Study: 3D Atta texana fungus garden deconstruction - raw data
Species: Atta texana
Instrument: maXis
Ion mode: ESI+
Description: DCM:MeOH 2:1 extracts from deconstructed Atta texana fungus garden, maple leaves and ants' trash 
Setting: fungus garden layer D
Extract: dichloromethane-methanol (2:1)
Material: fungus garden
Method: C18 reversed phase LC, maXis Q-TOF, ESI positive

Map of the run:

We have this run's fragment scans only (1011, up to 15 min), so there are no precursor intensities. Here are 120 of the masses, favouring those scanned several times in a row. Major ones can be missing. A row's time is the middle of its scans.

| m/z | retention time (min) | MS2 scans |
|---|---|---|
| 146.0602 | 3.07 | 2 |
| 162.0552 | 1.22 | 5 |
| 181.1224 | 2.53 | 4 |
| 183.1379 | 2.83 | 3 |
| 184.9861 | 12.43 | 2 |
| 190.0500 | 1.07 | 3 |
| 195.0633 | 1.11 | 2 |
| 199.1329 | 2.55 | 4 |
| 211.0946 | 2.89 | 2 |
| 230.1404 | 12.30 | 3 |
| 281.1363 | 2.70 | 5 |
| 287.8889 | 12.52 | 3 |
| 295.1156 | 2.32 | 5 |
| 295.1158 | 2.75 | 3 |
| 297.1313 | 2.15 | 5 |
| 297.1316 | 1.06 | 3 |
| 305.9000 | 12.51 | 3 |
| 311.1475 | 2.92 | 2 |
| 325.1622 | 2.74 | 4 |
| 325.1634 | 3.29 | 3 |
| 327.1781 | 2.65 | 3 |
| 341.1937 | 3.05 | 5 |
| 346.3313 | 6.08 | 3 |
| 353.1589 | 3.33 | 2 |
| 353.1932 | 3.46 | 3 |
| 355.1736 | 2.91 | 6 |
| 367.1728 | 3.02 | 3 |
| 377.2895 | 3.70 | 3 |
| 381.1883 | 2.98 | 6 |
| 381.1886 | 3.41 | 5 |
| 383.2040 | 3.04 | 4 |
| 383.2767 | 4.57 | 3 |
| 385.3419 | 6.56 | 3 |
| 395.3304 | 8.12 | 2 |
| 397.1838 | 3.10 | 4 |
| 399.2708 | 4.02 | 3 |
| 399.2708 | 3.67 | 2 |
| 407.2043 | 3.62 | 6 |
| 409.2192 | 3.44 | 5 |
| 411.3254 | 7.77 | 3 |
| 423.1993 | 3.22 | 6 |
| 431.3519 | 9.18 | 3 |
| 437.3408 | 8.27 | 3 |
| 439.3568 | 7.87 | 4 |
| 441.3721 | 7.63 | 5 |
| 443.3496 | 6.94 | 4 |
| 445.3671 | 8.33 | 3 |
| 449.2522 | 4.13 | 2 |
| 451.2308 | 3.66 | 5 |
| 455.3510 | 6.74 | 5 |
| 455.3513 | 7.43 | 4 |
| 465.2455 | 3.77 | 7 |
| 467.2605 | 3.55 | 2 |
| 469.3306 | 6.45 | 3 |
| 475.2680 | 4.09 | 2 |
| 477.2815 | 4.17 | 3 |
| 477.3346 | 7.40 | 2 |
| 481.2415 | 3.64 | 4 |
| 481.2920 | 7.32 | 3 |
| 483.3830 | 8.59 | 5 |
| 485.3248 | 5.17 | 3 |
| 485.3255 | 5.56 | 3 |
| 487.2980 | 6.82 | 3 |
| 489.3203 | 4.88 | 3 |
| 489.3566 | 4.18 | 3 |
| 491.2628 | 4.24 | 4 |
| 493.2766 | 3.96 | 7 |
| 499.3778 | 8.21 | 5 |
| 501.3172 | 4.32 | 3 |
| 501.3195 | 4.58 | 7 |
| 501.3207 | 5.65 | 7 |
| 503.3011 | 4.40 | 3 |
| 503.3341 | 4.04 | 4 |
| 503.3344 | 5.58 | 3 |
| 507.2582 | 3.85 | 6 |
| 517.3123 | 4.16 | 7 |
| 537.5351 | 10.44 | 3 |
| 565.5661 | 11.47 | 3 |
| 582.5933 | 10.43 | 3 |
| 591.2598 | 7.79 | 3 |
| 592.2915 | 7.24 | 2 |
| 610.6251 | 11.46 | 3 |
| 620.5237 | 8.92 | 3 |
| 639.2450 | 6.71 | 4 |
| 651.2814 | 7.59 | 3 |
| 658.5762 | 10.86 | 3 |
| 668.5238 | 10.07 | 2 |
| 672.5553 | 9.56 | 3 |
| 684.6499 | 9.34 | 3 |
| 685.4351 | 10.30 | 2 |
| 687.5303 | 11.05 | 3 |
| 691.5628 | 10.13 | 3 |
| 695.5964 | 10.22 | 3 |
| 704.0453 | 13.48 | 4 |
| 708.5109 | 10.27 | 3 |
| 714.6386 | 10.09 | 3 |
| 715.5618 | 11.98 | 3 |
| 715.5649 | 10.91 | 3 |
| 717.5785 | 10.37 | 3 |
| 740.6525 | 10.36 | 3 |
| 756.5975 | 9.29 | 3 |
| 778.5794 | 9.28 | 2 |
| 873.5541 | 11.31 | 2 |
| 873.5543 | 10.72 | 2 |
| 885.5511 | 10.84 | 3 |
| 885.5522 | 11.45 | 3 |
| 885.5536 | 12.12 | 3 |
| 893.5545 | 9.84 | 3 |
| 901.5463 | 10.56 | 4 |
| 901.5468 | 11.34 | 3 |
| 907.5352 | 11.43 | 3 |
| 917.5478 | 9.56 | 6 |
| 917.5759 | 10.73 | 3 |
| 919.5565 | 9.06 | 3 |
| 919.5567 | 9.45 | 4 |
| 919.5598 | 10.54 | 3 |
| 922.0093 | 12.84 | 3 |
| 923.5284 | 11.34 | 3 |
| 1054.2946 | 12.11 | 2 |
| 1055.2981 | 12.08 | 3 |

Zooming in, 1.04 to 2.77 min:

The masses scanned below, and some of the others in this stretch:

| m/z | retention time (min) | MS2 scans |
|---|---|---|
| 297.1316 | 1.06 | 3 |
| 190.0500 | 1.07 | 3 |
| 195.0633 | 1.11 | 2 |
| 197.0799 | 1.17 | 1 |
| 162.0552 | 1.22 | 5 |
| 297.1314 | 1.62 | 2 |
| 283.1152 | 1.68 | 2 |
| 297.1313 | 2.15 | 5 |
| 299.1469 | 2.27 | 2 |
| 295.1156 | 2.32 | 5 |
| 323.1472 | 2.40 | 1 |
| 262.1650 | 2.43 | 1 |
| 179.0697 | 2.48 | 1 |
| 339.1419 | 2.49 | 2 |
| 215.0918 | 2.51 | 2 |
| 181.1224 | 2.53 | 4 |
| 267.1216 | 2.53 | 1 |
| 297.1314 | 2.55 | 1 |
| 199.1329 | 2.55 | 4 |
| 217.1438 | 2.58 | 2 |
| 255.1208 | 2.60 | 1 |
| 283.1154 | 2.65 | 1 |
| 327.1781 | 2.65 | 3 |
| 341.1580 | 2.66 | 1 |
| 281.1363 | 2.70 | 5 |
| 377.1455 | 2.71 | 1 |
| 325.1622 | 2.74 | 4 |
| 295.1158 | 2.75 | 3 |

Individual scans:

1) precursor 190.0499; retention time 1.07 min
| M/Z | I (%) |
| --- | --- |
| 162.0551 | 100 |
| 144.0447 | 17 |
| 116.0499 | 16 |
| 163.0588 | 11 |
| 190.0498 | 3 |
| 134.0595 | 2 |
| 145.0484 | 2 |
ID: Ion formula C10H8NO3+; adduct and structure open. Likely class: Quinolines and derivatives.
Peak formulas, by exact mass: 116.0499 C8H6N+; 144.0447 C9H6NO+; 162.0551 C9H8NO2+; 190.0498 precursor

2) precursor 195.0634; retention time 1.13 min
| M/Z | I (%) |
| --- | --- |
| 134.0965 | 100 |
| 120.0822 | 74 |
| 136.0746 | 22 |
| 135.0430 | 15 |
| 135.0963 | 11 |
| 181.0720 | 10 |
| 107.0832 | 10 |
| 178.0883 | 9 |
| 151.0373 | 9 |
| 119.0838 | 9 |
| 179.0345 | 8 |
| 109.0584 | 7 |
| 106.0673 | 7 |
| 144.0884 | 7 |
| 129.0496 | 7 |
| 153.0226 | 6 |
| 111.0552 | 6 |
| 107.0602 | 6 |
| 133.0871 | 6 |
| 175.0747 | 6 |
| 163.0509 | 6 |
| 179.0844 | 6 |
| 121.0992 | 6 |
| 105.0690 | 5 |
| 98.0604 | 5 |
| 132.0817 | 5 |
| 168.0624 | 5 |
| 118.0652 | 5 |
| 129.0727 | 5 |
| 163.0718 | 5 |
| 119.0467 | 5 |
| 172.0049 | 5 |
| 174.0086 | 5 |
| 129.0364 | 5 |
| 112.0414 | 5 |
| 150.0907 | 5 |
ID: Losses from the precursor: C2H4O2 to 135.0430. Fragments with one fitting formula: 118.0652 C8H8N+, 105.0690 C8H9+.

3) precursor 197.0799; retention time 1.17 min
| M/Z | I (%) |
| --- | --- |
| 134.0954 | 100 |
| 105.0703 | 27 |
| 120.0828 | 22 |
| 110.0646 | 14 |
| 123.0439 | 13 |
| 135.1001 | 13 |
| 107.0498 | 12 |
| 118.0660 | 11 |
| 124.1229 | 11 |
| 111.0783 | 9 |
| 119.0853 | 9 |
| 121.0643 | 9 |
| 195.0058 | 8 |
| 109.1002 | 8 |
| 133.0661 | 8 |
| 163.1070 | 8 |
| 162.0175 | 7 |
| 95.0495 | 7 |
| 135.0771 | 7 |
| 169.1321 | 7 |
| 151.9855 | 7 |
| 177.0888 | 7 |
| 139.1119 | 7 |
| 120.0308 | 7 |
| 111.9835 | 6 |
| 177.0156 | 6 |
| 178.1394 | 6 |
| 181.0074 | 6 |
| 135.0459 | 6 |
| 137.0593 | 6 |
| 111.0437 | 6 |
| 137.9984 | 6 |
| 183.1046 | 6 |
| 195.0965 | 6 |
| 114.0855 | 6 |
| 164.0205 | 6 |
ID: Ion formula probably C10H13O4+. This scan alone may not settle the call.

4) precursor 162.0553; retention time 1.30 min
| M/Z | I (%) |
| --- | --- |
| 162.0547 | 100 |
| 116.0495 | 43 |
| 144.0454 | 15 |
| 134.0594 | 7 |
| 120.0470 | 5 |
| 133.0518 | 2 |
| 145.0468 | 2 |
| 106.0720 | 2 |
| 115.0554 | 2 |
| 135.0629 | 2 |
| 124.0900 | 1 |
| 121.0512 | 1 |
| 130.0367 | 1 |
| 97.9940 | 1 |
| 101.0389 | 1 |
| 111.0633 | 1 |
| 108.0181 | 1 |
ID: C9H8NO2+; most likely C9H7NO2 as [M+H]+. No structure assigned. This scan alone may not settle the call.
Ranked candidates for C9H7NO2 [M+H]+: 2,8-Quinolinediol, O=c1ccc2cccc(O)c2[nH]1 23%; 3-hydroxy-1H-quinolin-2-one, O=c1[nH]c2ccccc2cc1O 7%; 2,4-Quinolinediol, Oc1cc(O)c2ccccc2n1 4%; something else 66%
Peak formulas, by exact mass: 116.0495 C8H6N+; 134.0594 C8H8NO+; 162.0547 precursor

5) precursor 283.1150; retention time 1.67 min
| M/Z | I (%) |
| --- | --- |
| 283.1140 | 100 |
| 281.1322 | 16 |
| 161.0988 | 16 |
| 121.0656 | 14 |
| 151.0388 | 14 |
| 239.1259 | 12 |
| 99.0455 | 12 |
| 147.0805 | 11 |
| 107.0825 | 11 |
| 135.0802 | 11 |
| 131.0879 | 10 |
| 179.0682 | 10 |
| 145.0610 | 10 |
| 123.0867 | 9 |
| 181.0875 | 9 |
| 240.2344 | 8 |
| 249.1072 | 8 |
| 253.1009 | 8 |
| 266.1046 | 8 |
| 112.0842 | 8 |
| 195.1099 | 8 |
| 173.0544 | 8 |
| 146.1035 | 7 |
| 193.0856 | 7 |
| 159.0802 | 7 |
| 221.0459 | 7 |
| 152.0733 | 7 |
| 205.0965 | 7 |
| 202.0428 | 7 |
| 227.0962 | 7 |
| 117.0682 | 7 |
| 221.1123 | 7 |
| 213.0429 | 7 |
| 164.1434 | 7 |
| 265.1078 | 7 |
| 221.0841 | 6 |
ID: Ion formula probably C12H20NaO6+. This scan alone may not settle the call.

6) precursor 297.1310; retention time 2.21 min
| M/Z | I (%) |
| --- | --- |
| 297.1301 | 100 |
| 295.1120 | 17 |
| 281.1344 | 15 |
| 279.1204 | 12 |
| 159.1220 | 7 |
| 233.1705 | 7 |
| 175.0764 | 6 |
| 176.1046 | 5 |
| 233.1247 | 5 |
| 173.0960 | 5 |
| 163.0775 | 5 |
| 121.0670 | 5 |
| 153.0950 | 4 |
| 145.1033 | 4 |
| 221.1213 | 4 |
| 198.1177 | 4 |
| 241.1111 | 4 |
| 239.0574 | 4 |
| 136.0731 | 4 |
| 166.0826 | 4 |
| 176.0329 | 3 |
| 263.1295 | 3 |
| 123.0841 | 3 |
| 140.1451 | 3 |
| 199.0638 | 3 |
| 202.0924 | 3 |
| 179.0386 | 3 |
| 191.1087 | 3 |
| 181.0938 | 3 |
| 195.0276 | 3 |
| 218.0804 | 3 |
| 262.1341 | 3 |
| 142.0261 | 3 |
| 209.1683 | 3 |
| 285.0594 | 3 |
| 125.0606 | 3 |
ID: Losses from the precursor: H2O to 279.1204.

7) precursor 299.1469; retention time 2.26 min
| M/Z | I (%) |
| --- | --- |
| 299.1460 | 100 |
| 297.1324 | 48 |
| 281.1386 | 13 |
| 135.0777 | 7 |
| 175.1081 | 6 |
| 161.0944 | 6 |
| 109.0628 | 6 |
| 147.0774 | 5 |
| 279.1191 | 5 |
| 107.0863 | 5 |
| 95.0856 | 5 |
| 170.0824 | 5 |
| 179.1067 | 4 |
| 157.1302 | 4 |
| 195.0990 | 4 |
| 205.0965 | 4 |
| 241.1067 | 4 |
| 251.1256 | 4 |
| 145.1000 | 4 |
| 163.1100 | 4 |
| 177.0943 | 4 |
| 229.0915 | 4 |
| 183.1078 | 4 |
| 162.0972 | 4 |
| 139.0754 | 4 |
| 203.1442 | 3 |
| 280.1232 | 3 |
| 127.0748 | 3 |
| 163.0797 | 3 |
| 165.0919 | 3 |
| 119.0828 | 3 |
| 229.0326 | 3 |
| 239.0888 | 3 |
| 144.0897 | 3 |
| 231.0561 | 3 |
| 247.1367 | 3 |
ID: Ion formula probably C13H24NaO6+. This scan alone may not settle the call.

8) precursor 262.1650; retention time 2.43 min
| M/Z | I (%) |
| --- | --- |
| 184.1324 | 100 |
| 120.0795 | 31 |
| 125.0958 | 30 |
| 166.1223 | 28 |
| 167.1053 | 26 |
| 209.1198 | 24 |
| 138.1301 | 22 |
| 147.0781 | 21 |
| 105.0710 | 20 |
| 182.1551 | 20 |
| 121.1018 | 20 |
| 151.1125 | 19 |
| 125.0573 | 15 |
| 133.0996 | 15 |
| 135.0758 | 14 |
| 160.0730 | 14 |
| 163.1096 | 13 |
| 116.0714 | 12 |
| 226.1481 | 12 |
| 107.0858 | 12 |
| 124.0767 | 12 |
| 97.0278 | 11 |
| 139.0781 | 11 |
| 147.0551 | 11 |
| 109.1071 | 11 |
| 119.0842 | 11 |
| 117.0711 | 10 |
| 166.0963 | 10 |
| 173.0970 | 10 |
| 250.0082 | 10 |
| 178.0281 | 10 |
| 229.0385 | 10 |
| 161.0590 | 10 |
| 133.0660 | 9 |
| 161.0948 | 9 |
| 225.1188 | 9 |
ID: Ion formula probably C12H24NO5+.

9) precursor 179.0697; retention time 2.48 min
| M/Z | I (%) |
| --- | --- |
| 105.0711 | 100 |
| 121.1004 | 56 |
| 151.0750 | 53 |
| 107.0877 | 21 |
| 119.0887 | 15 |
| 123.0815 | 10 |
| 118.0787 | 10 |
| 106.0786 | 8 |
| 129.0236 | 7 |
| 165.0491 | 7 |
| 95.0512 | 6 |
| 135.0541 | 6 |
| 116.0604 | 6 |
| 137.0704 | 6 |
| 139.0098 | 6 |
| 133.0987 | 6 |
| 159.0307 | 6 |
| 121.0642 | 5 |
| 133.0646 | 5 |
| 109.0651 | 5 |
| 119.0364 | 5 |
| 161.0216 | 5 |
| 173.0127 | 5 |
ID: Ion formula probably C10H11O3+.

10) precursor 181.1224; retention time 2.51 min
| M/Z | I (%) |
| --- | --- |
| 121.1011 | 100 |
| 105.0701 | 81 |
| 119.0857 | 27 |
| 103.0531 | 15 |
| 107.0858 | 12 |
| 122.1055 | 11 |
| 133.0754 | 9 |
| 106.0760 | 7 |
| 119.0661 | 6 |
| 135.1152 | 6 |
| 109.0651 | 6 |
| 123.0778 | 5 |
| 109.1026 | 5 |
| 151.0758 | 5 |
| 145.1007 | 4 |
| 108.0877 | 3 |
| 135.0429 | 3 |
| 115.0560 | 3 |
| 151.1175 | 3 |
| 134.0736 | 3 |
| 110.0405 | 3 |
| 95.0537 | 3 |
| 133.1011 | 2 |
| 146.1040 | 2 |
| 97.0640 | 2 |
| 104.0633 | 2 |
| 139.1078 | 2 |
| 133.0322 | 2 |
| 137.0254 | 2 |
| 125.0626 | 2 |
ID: Ion formula C11H17O2+; adduct and structure open.
Peak formulas, by exact mass: 105.0701 C8H9+; 107.0858 C8H11+; 109.0651 C7H9O+; 119.0857 C9H11+; 121.1011 C9H13+; 145.1007 C11H13+; 151.0758 C9H11O2+

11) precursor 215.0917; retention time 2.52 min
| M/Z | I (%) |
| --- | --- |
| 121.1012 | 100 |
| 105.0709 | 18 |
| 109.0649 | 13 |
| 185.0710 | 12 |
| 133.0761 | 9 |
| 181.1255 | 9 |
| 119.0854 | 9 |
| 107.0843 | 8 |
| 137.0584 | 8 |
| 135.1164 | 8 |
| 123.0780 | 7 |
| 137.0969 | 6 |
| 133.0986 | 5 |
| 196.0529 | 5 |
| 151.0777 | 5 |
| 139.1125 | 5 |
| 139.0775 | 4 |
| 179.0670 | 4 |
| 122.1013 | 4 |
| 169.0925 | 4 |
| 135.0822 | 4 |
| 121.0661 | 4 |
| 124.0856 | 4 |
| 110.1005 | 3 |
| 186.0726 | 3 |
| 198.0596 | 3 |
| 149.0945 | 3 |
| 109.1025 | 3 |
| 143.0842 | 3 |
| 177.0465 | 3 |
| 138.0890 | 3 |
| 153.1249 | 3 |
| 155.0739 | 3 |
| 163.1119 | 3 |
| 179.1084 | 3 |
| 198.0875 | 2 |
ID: Ion formula probably C10H15O5+. This scan alone may not settle the call.
Peak formulas, by exact mass: 109.0649 C7H9O+; 119.0854 C9H11+; 137.0969 C9H13O+

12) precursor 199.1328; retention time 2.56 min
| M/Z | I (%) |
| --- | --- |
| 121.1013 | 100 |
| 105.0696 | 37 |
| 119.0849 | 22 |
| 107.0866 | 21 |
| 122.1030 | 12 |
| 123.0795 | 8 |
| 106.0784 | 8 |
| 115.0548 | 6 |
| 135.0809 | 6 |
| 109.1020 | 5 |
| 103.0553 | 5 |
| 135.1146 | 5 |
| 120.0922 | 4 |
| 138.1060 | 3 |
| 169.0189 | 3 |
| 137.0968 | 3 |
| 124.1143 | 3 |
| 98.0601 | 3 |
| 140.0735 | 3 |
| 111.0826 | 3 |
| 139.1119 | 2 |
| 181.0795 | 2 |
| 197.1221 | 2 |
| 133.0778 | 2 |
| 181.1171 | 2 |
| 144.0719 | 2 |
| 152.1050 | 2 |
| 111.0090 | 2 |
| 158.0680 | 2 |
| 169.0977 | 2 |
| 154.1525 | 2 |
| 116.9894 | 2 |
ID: C11H19O3+; most likely C11H18O3 as [M+H]+. No structure assigned.
Ranked candidates for C11H18O3 [M+H]+: CC1(C)CC(O)CC2(C)OC(=O)CC12 23%; something else 77%
Peak formulas, by exact mass: 105.0696 C8H9+; 109.1020 C8H13+; 115.0548 C9H7+; 119.0849 C9H11+; 121.1013 C9H13+; 123.0795 C8H11O+; 135.0809 C9H11O+

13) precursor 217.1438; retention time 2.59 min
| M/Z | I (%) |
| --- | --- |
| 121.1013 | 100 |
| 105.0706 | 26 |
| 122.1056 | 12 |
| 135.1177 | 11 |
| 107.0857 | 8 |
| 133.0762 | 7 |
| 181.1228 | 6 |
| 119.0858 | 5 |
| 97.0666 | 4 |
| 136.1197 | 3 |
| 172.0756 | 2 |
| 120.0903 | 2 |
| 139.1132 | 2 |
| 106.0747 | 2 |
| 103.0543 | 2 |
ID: C11H21O4+; most likely C11H20O4 as [M+H]+. No structure assigned.
Peak formulas, by exact mass: 105.0706 C8H9+; 107.0857 C8H11+; 119.0858 C9H11+; 121.1013 C9H13+; 181.1228 C11H17O2+

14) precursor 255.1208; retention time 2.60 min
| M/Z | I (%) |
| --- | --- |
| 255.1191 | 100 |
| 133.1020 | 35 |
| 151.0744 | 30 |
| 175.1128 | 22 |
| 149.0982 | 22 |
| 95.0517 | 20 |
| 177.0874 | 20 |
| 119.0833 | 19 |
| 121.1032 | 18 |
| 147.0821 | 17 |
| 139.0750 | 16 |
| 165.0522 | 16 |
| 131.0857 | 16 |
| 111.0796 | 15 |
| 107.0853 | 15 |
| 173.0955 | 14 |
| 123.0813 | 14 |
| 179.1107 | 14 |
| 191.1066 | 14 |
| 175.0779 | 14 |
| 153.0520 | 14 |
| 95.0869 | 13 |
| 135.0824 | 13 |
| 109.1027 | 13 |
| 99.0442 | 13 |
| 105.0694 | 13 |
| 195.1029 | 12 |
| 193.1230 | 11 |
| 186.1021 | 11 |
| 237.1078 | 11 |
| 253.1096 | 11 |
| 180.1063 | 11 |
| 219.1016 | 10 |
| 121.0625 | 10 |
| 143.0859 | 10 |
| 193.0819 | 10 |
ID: Fragments with one fitting formula: 143.0859 C11H11+, 131.0857 C10H11+, 107.0853 C8H11+, 105.0694 C8H9+, 99.0442 C5H7O2+.

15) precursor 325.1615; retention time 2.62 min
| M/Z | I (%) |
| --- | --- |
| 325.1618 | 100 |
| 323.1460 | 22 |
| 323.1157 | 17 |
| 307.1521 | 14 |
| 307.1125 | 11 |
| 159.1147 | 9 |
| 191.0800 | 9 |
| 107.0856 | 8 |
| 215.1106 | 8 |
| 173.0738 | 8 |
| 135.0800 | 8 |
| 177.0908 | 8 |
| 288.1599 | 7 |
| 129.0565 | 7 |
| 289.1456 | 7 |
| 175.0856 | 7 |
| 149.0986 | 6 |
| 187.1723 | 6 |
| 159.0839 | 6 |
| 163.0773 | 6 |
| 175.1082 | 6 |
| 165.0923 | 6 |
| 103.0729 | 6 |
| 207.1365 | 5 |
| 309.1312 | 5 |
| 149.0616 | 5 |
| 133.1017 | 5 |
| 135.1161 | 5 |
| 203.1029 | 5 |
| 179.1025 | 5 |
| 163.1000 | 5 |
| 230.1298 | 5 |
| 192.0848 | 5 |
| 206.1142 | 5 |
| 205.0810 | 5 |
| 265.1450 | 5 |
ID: Ion formula probably C15H26NaO6+.

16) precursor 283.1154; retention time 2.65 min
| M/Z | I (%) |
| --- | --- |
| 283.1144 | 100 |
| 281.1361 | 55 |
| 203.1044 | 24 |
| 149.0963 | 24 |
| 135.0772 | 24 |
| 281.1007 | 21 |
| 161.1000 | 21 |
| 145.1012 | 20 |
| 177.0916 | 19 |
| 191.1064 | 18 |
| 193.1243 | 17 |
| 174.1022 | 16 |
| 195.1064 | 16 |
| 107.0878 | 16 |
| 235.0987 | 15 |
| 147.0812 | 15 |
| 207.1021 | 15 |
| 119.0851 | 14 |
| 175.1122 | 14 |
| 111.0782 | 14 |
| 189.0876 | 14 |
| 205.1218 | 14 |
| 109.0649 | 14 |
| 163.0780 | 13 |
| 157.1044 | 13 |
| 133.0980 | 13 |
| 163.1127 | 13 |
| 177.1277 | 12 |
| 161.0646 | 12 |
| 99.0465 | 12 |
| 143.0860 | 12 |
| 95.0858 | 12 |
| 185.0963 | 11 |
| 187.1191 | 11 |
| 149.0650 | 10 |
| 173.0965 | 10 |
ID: Ion formula probably C12H20NaO6+. Another ion of the same compound would help confirm this.

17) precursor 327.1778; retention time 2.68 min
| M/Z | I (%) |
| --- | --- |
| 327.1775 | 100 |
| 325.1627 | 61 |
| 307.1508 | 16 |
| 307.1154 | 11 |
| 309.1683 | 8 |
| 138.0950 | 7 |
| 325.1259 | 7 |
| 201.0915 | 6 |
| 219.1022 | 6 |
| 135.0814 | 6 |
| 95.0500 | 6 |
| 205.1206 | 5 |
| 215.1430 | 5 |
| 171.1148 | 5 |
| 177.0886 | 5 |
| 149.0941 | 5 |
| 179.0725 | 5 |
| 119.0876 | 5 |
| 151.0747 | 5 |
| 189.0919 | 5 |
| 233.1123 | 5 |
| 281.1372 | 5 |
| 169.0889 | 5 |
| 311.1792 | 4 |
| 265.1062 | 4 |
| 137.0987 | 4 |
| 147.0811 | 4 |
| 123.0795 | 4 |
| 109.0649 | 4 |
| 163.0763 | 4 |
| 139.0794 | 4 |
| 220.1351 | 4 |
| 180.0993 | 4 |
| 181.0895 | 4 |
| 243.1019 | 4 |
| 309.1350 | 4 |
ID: Ion formula probably C16H24N4NaO2+. This scan alone may not settle the call.

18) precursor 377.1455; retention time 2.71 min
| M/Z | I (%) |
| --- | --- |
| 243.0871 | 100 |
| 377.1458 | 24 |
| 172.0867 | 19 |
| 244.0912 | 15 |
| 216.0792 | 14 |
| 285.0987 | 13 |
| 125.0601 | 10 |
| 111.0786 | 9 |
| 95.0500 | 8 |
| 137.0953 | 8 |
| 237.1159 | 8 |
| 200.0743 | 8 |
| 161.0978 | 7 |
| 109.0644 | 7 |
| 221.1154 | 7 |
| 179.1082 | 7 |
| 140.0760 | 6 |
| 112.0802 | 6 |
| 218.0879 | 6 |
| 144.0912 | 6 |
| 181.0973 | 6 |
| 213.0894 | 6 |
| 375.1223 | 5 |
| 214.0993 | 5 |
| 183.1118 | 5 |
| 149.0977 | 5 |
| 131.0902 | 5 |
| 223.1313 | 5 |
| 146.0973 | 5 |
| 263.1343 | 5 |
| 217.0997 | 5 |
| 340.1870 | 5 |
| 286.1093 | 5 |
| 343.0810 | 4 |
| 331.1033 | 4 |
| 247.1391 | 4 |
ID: Tentatively Riboflavin, Cc1cc2nc3c(=O)[nH]c(=O)nc-3n(CC(O)C(O)C(O)CO)c2cc1C (C17H20N4O6, [M+H]+). Likely class: Pteridines and derivatives.
Ranked candidates for C17H20N4O6 [M+H]+: Riboflavin, Cc1cc2nc3c(=O)[nH]c(=O)nc-3n(CC(O)C(O)C(O)CO)c2cc1C 61%; Cc1ccc2c(nc3c(=O)[nH]c(=O)nc-3n2CC(O)C(O)C(O)CO)c1C 7%; Cc1cc2nc3c(=O)n(O)c(=O)nc-3n(CC(O)C(O)CCO)c2cc1C (in silico) 3%; something else 29%
Peak formulas, by exact mass: 95.0500 C6H7O+; 109.0644 C7H9O+; 125.0601 C7H9O2+; 137.0953 C9H13O+; 146.0973 C10H12N+; 172.0867 C10H10N3+; 181.0973 C9H13N2O2+; 183.1118 C9H15N2O2+; 285.0987 C14H13N4O3+; 331.1033 C15H15N4O5+; 377.1458 precursor

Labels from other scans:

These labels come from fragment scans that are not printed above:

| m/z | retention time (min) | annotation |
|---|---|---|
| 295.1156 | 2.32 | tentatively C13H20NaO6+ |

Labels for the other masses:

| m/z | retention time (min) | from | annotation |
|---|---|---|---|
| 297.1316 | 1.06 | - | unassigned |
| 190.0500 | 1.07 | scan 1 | C10H8NO3+ |
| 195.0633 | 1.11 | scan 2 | unassigned |
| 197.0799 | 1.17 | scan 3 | tentatively C10H13O4+ |
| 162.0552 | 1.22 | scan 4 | probably C9H7NO2 [M+H]+ |
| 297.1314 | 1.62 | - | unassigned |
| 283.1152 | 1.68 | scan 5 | tentatively C12H20NaO6+ |
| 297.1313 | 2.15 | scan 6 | unassigned |
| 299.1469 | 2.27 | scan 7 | tentatively C13H24NaO6+ |
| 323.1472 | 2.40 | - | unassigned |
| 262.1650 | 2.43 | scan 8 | tentatively C12H24NO5+ |
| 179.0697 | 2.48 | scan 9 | tentatively C10H11O3+ |
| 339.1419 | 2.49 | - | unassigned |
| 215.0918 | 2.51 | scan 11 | tentatively C10H15O5+ |
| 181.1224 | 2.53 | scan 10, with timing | probably [M+H-2H2O]+ of the molecule that gives 217.1438 (C11H20O4) |
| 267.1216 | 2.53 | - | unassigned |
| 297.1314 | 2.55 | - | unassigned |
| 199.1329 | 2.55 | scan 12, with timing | probably [M+H-H2O]+ of the molecule that gives 217.1438 (C11H20O4) |
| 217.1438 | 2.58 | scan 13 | probably C11H20O4 [M+H]+ |
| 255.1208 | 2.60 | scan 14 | unassigned |
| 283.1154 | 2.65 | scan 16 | tentatively C12H20NaO6+ |
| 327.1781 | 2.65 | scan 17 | tentatively C16H24N4NaO2+ |
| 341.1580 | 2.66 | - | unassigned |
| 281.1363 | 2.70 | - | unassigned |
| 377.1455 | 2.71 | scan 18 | tentatively Riboflavin, C17H20N4O6 [M+H]+ |
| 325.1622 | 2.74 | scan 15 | tentatively C15H26NaO6+ |
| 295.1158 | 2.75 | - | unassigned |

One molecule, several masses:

- At 2.58 min, 3 masses probably come from one molecule, C11H20O4: 217.1438 [M+H]+, 199.1329 [M+H-H2O]+ and 181.1224 [M+H-2H2O]+.